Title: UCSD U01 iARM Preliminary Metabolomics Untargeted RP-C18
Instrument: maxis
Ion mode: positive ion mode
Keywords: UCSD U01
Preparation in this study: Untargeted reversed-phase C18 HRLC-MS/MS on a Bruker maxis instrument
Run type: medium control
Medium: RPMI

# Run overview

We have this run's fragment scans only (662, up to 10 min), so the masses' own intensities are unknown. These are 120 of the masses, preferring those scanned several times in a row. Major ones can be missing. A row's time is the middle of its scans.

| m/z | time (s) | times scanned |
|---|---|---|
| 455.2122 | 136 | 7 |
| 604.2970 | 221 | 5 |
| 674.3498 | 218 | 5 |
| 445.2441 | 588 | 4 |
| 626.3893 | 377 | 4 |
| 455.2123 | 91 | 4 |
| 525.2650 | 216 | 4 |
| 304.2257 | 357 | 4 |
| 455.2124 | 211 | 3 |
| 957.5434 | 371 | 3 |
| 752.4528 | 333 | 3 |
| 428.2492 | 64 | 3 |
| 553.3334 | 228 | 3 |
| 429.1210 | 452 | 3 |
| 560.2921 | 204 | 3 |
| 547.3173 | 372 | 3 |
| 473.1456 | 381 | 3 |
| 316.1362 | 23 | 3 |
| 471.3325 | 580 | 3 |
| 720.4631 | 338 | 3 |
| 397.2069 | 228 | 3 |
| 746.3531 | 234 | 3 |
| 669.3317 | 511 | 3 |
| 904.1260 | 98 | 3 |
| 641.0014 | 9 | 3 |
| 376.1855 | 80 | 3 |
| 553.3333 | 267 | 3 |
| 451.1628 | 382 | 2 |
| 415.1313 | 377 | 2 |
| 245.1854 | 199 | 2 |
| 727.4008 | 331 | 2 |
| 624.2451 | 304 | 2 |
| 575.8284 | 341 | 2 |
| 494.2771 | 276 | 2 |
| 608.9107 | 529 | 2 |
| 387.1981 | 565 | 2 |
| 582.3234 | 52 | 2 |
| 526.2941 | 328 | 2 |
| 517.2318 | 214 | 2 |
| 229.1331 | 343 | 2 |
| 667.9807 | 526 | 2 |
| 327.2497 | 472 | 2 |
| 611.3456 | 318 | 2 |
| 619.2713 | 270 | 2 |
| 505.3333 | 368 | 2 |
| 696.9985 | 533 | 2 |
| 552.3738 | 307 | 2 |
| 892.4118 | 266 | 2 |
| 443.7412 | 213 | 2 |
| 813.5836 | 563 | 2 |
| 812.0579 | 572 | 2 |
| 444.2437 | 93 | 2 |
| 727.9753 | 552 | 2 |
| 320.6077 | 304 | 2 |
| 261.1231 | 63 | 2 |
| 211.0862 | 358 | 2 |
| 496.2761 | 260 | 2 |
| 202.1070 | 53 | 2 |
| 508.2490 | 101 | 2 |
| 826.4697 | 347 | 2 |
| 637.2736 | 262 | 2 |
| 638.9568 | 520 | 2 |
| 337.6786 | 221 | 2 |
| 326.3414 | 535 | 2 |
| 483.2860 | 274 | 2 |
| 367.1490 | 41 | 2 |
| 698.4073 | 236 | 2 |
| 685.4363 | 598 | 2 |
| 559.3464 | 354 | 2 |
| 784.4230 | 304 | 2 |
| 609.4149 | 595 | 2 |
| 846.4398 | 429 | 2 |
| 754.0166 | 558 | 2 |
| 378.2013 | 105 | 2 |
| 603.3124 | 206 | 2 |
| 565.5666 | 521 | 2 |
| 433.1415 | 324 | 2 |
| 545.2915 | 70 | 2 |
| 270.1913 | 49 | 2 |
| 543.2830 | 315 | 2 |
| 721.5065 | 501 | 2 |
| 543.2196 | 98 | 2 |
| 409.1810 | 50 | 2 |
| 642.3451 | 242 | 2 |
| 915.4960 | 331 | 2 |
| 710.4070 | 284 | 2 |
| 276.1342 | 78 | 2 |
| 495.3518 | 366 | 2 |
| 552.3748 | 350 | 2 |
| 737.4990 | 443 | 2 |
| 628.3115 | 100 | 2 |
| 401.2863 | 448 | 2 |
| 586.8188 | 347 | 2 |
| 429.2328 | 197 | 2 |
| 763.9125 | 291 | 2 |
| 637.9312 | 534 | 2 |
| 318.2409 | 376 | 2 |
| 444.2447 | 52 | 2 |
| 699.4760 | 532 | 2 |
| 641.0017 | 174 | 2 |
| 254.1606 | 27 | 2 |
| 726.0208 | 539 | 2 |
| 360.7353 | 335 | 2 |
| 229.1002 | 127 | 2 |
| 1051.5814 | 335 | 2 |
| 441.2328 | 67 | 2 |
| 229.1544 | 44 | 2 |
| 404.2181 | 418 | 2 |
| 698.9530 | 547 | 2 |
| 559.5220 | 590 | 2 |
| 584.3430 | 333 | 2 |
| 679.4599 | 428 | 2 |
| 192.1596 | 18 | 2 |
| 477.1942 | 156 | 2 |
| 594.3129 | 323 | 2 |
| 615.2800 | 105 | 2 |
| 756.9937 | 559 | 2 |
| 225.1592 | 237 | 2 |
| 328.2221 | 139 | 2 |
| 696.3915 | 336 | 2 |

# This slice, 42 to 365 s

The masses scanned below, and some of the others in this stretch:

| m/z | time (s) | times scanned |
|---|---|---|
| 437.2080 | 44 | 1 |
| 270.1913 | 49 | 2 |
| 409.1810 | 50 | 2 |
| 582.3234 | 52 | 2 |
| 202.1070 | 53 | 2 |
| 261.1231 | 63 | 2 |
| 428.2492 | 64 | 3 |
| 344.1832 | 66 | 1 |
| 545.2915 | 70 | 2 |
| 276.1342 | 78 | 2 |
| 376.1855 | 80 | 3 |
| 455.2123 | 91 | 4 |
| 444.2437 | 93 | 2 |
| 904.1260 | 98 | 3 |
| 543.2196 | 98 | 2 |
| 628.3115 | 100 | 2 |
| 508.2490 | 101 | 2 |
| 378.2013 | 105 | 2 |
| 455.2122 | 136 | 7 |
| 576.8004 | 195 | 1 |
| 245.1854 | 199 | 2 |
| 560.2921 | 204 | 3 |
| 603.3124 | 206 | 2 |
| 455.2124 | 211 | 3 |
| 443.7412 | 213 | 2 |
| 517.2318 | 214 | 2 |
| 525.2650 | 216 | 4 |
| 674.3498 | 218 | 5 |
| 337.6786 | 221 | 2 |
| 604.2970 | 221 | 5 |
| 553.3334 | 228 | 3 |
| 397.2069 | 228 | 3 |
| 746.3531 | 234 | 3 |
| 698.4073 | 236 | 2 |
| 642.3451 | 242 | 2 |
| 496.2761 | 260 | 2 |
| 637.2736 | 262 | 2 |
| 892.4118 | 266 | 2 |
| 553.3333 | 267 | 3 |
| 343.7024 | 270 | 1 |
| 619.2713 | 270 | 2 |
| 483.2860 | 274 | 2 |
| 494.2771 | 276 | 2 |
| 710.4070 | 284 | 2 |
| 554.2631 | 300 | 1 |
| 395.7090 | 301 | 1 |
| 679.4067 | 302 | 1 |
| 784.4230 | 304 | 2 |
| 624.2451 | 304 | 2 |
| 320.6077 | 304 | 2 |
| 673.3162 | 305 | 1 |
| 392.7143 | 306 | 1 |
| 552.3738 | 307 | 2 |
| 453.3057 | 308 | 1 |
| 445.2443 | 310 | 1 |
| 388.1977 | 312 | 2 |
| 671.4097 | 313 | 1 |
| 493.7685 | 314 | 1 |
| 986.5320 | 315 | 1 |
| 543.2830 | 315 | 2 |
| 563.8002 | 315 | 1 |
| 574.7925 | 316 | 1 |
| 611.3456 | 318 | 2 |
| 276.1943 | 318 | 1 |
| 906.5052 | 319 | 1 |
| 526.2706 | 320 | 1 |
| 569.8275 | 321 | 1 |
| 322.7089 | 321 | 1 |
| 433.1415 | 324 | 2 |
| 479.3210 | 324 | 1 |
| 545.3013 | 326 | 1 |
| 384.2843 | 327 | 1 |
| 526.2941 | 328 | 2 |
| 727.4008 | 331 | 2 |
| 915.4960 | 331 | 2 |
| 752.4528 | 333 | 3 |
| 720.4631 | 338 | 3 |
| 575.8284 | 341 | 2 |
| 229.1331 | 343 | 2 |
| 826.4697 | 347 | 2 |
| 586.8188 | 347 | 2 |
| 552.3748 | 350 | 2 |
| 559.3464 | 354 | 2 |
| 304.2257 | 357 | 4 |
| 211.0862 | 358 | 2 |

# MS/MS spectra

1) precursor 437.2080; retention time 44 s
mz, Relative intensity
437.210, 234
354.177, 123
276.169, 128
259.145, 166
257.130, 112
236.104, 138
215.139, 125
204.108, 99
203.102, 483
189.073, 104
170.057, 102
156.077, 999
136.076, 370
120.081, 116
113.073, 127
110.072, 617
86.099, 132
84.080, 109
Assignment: By mass alone: 113.073 C5H9N2O+, 86.099 C5H12N+, 84.080 C5H10N+.

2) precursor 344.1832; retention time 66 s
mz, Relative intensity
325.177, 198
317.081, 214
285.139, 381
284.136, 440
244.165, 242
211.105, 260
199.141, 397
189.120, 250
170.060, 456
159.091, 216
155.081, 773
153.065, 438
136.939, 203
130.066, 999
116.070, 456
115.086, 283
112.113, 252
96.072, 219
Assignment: By mass alone: 130.066 C9H8N+, 116.070 C5H10NO2+, 115.086 C5H11N2O+, 112.113 C7H14N+. Possible markers: 130.066 (indole methylene).

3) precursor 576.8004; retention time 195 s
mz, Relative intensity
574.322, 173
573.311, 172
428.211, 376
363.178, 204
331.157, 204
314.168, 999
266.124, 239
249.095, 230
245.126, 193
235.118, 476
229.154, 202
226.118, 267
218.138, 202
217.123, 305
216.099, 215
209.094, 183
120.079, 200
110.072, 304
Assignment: No annotation.

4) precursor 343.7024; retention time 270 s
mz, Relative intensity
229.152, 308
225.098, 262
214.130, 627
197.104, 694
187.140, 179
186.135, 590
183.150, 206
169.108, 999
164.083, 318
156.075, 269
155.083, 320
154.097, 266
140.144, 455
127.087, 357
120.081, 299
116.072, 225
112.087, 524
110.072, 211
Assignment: By mass alone: 140.144 C9H18N+, 116.072 C5H10NO2+.

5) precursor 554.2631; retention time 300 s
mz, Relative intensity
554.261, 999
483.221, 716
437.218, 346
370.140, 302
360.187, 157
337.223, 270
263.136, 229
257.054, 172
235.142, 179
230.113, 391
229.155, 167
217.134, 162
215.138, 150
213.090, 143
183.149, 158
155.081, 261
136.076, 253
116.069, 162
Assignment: By mass alone: 116.069 C5H10NO2+.

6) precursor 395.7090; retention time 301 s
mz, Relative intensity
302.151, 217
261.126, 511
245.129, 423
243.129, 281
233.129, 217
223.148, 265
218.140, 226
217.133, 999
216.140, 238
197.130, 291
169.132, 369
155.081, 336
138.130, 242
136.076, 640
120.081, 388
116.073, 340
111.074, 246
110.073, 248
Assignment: By mass alone: 138.130 C9H16N+, 116.073 C5H10NO2+.

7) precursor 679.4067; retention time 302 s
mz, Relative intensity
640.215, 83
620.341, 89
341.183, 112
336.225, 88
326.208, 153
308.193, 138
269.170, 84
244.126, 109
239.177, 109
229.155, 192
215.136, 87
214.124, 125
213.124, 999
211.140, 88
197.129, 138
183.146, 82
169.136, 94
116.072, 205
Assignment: By mass alone: 169.136 C9H17N2O+, 116.072 C5H10NO2+.

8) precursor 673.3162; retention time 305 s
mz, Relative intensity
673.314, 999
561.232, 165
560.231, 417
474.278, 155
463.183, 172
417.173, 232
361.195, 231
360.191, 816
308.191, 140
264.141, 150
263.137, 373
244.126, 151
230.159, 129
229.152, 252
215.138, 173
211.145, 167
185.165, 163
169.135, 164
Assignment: C30H46N6NaO10+; most likely C30H46N6O10 as [M+Na]+. No structure assigned. This ion alone may not settle the call. Confidence 0.74.
Peak assignments: m/z 673.314 precursor; m/z 229.152 C9H22N2NaO3+; m/z 185.165 C10H21N2O+; m/z 169.135 C9H17N2O+

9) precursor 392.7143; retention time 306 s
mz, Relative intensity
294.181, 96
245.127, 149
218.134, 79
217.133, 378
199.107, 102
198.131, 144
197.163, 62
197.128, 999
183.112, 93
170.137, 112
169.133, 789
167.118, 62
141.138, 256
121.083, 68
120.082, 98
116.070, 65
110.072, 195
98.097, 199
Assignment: By mass alone: 141.138 C8H17N2+, 116.070 C5H10NO2+, 98.097 C6H12N+.

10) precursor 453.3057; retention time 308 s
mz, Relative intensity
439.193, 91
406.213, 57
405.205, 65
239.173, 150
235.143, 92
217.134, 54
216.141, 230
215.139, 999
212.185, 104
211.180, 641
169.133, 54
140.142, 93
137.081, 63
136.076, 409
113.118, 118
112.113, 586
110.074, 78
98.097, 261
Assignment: Best ion formula, uncertain: C23H41N4O5+. A better scan would help confirm this. Confidence 0.73.
Peak assignments: m/z 239.173 C8H23N4O4+; m/z 217.134 C13H17N2O+; m/z 215.139 C10H19N2O3+; m/z 211.180 C12H23N2O+; m/z 169.133 C9H17N2O+; m/z 140.142 C9H18N+; m/z 136.076 C8H10NO+; m/z 112.113 C7H14N+; m/z 98.097 C6H12N+

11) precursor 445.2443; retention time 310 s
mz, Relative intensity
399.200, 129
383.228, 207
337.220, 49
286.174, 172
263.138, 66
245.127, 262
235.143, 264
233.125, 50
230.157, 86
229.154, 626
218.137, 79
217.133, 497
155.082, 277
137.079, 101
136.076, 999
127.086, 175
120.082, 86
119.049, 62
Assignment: Tentative formulas, best first: C23H33N4O5+ 0.08. Neutral losses: C2H6O to 399.200. By mass alone: 120.082 C8H10N+.

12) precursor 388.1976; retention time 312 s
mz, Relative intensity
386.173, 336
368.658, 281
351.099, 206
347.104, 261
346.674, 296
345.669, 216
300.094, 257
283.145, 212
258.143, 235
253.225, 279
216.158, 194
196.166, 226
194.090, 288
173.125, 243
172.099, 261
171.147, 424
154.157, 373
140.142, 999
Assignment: By mass alone: 140.142 C9H18N+.

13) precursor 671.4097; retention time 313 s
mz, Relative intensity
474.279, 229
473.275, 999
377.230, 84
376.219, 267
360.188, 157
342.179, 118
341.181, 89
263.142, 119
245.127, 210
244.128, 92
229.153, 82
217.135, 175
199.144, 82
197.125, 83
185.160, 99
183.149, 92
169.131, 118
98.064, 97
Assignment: Tentatively CC(C)CC(NC(=O)C(Cc1ccccc1)NC(=O)C1CCCN1C(=O)C1CCCN1C(=O)C(NC(=O)C(N)C(C)C)C(C)C)C(=O)O or a related isomer (C35H54N6O7, [M+H]+). Confidence 0.53.
Peak assignments: m/z 360.188 C14H26N5O6+; m/z 229.153 C11H21N2O3+; m/z 217.135 C13H17N2O+; m/z 199.144 C10H19N2O2+; m/z 197.125 C5H17N4O4+; m/z 183.149 C10H19N2O+

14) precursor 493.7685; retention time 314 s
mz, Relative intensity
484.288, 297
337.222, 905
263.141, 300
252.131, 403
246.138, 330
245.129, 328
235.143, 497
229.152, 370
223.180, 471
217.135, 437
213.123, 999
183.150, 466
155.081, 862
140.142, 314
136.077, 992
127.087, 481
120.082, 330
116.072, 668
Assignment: By mass alone: 140.142 C9H18N+, 116.072 C5H10NO2+.

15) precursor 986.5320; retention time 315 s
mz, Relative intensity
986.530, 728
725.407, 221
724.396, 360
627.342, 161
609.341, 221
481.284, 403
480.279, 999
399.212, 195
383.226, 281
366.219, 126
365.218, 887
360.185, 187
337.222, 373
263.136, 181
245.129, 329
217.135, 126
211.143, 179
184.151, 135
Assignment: C51H72N9O11+; most likely C51H71N9O11 as [M+H]+. No structure assigned. Confidence 0.90. Likely class: Carboxylic acids and derivatives. A better scan would help confirm this.
Peak assignments: m/z 986.530 precursor; m/z 217.135 C13H17N2O+
Ranked candidates for C51H71N9O11 [M+H]+: CCC(C)C(NC(=O)C1CCCN1C(=O)CNC(=O)C1CCCN1C(=O)C(Cc1ccccc1)NC(=O)C1CCCN1C(=O)C(Cc1ccc(O)cc1)NC(=O)C(N)C(C)C)C(=O)N1CCCC1C(=O)O (0.47); CC(C)CC(NC(=O)C1CCCN1C(=O)CNC(=O)C1CCCN1C(=O)C(Cc1ccccc1)NC(=O)C1CCCN1C(=O)C(Cc1ccc(O)cc1)NC(=O)C(N)C(C)C)C(=O)N1CCCC1C(=O)O (in silico) (0.03); something else (0.50)

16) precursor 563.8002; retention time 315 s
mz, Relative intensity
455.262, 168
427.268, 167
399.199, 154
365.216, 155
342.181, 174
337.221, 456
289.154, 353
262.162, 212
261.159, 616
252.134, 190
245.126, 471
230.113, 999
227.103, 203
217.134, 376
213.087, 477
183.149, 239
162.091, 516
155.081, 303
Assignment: Unknown.

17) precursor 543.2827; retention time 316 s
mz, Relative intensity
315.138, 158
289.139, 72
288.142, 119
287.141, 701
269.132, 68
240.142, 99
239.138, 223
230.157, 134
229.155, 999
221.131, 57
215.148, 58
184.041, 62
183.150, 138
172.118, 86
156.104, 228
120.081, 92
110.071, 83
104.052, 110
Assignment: Best ion formula, uncertain: C25H43N4O7S+. Confidence 0.71.
Peak assignments: m/z 229.155 C11H21N2O3+; m/z 215.148 C12H23OS+; m/z 183.150 C10H19N2O+; m/z 172.118 C9H18NS+; m/z 156.104 C8H14NO2+; m/z 120.081 C8H10N+; m/z 110.071 C5H8N3+; m/z 104.052 C4H10NS+

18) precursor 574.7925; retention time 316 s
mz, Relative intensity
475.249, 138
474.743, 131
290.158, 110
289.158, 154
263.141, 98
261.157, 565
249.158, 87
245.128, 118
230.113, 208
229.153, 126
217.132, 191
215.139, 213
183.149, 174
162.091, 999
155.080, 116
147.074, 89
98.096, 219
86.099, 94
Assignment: By mass alone: 98.096 C6H12N+.

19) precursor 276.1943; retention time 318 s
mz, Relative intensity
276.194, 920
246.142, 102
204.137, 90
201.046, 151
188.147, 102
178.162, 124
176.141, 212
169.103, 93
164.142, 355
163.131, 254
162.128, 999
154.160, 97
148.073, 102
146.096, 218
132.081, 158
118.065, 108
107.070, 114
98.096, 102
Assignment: Best ion formula, uncertain: C17H26NO2+. Confidence 0.68.
Peak assignments: m/z 276.194 precursor; m/z 204.137 C13H18NO+ (loss of C4H8O); m/z 178.162 C12H20N+ (loss of C5H6O2); m/z 164.142 C11H18N+; m/z 162.128 C11H16N+; m/z 154.160 C10H20N+; m/z 146.096 C10H12N+; m/z 132.081 C9H10N+; m/z 118.065 C8H8N+; m/z 98.096 C6H12N+
Ranked candidates for C17H25NO2 [M+H]+: Betameprodine, CCC(=O)OC1(c2ccccc2)CCN(C)CC1CC (0.18); something else (0.82)

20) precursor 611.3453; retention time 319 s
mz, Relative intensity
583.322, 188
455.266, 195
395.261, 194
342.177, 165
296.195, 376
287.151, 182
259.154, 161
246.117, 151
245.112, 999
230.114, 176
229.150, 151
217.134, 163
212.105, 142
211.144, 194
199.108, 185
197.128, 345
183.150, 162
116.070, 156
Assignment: By mass alone: 116.070 C5H10NO2+.

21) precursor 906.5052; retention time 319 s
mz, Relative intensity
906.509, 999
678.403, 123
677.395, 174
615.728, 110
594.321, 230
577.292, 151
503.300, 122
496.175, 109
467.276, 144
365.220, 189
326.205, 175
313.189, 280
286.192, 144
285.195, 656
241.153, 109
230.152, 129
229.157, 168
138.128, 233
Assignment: Best ion formula, uncertain: C46H68N9O10+. This ion alone may not settle the call. Confidence 0.64.
Peak assignments: m/z 906.509 precursor; m/z 138.128 C9H16N+

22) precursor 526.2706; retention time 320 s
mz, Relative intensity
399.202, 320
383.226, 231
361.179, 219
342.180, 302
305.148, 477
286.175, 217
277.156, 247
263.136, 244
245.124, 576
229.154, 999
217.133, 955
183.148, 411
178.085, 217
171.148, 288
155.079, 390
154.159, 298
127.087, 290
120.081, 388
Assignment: By mass alone: 154.159 C10H20N+.

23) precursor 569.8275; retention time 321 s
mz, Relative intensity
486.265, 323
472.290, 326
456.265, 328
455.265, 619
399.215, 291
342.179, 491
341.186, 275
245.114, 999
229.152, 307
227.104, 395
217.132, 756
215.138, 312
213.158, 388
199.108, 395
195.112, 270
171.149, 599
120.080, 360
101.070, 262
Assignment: By mass alone: 101.070 C4H9N2O+.

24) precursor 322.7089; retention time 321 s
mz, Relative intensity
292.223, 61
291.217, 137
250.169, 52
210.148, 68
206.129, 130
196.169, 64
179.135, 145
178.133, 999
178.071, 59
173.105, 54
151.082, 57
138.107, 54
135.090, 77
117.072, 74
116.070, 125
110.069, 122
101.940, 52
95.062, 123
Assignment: By mass alone: 116.070 C5H10NO2+, 95.062 C5H7N2+.

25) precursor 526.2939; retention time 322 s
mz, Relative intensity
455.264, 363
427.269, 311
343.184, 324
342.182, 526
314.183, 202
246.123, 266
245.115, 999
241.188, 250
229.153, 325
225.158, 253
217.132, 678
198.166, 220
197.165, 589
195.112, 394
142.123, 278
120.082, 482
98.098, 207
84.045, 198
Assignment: By mass alone: 98.098 C6H12N+, 84.045 C4H6NO+. Possible markers: 84.045 (glutamate or glutamine fragment).

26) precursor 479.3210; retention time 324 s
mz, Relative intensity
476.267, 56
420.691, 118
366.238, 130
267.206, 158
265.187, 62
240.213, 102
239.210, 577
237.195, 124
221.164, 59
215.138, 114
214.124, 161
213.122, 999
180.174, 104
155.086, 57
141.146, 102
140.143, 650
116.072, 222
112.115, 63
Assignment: C25H43N4O5+; most likely C25H42N4O5 as [M+H]+. No structure assigned. Confidence 0.80.
Peak assignments: m/z 366.238 C19H32N3O4+; m/z 265.187 C10H25N4O4+; m/z 221.164 C13H21N2O+; m/z 215.138 C10H19N2O3+; m/z 180.174 C12H22N+; m/z 155.086 C12H11+; m/z 140.143 C9H18N+; m/z 116.072 C5H10NO2+

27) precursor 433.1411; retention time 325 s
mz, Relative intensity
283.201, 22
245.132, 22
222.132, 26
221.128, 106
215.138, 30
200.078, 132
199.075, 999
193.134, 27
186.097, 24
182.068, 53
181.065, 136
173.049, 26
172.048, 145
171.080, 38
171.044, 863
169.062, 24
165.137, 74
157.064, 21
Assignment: Tentatively CCOc1ccc2ccccc2c1C(=O)NC(C(=O)O)C1NC(C(=O)O)C(C)(C)S1 (C21H24N2O6S, [M+H]+). Confidence 0.68.
Peak assignments: m/z 221.128 C12H17N2O2+
Ranked candidates for C21H24N2O6S [M+H]+: CCOc1ccc2ccccc2c1C(=O)NC(C(=O)O)C1NC(C(=O)O)C(C)(C)S1 (0.68); something else (0.32)

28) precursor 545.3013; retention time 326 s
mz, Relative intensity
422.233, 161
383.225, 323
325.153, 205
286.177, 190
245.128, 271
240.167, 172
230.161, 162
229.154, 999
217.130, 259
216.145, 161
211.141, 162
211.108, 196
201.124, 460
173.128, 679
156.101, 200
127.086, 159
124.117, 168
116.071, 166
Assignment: By mass alone: 116.071 C5H10NO2+.

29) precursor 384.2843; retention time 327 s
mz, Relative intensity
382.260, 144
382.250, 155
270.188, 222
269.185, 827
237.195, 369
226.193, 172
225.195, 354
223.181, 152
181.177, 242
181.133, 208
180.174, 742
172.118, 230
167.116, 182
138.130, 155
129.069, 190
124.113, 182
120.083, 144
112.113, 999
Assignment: Tentative formulas, best first: C20H38N3O4+ 0.24. By mass alone: 124.113 C8H14N+, 112.113 C7H14N+.

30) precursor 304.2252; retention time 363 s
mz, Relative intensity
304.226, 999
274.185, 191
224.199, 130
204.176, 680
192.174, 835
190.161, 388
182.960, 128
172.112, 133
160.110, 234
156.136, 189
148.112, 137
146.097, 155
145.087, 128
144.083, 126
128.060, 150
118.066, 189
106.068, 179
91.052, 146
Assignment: Tentative formulas, best first: C19H30NO2+ 0.38.

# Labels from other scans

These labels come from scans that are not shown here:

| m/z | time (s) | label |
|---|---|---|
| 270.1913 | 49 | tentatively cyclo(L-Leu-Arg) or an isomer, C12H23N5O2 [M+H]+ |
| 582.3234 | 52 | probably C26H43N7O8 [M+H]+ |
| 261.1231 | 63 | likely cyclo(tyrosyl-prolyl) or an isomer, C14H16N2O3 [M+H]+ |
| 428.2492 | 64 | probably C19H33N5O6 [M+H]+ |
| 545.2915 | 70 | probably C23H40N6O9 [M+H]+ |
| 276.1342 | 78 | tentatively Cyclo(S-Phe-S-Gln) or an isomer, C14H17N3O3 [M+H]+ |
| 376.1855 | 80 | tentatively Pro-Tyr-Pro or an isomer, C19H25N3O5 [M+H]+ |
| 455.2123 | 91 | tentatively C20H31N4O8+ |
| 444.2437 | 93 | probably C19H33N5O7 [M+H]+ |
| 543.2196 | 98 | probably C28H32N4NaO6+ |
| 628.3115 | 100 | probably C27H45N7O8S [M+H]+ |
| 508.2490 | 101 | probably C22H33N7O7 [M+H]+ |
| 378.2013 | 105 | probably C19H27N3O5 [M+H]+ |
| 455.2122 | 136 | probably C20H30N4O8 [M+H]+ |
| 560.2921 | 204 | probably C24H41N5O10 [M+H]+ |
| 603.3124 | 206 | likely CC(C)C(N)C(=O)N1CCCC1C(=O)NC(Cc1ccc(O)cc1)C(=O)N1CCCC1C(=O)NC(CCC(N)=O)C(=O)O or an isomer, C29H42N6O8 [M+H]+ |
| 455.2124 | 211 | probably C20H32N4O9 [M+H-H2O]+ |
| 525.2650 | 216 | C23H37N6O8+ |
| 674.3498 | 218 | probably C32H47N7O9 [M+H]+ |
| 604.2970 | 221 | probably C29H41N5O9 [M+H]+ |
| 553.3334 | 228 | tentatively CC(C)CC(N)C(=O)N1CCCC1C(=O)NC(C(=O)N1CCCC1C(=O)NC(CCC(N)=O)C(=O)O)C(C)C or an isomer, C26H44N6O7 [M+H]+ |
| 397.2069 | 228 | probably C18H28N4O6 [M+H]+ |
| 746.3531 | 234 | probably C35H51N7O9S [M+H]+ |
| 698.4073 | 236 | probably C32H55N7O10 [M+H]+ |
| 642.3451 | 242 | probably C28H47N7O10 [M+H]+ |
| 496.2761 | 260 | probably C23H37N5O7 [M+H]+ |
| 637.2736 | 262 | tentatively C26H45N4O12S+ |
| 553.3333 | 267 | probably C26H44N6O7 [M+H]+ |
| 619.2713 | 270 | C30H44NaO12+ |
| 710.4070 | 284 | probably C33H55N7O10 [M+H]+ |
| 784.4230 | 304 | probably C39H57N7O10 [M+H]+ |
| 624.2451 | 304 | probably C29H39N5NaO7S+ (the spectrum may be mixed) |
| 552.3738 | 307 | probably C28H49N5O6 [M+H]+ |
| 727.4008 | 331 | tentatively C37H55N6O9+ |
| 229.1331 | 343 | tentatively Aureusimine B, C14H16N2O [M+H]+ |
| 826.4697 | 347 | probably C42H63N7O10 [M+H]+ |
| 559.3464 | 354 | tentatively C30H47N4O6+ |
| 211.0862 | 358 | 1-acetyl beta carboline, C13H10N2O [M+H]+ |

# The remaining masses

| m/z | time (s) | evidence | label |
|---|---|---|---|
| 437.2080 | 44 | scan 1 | unassigned |
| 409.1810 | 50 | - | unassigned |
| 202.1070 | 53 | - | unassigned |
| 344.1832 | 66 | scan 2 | unassigned |
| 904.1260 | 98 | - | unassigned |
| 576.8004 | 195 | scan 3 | unassigned |
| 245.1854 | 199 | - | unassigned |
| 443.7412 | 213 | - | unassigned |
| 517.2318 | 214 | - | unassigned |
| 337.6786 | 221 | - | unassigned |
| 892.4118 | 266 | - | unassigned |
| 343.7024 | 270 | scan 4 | unassigned |
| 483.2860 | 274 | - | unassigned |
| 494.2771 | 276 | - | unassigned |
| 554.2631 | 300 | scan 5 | unassigned |
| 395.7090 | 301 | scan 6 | unassigned |
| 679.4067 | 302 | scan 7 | unassigned |
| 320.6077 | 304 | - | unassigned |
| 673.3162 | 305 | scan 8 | probably C30H46N6O10 [M+Na]+ |
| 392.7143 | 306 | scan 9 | unassigned |
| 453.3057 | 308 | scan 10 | tentatively C23H41N4O5+ |
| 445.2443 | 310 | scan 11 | unassigned |
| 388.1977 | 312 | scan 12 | unassigned |
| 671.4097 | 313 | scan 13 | tentatively CC(C)CC(NC(=O)C(Cc1ccccc1)NC(=O)C1CCCN1C(=O)C1CCCN1C(=O)C(NC(=O)C(N)C(C)C)C(C)C)C(=O)O or an isomer, C35H54N6O7 [M+H]+ |
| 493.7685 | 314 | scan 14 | unassigned |
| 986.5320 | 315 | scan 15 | probably C51H71N9O11 [M+H]+ |
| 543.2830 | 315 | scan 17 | tentatively C25H43N4O7S+ |
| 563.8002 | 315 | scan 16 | unassigned |
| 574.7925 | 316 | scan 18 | unassigned |
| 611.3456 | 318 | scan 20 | unassigned |
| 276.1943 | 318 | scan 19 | tentatively C17H26NO2+ |
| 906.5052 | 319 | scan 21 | tentatively C46H68N9O10+ |
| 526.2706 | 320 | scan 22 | unassigned |
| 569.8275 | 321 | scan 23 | unassigned |
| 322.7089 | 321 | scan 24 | unassigned |
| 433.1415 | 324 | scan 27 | tentatively CCOc1ccc2ccccc2c1C(=O)NC(C(=O)O)C1NC(C(=O)O)C(C)(C)S1, C21H24N2O6S [M+H]+ |
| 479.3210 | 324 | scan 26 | probably C25H42N4O5 [M+H]+ |
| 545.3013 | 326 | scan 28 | unassigned |
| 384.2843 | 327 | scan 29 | unassigned |
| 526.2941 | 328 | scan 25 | unassigned |
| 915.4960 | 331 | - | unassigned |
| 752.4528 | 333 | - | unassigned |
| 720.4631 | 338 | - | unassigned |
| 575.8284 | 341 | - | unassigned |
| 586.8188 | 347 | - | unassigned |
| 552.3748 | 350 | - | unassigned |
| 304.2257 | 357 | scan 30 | unassigned |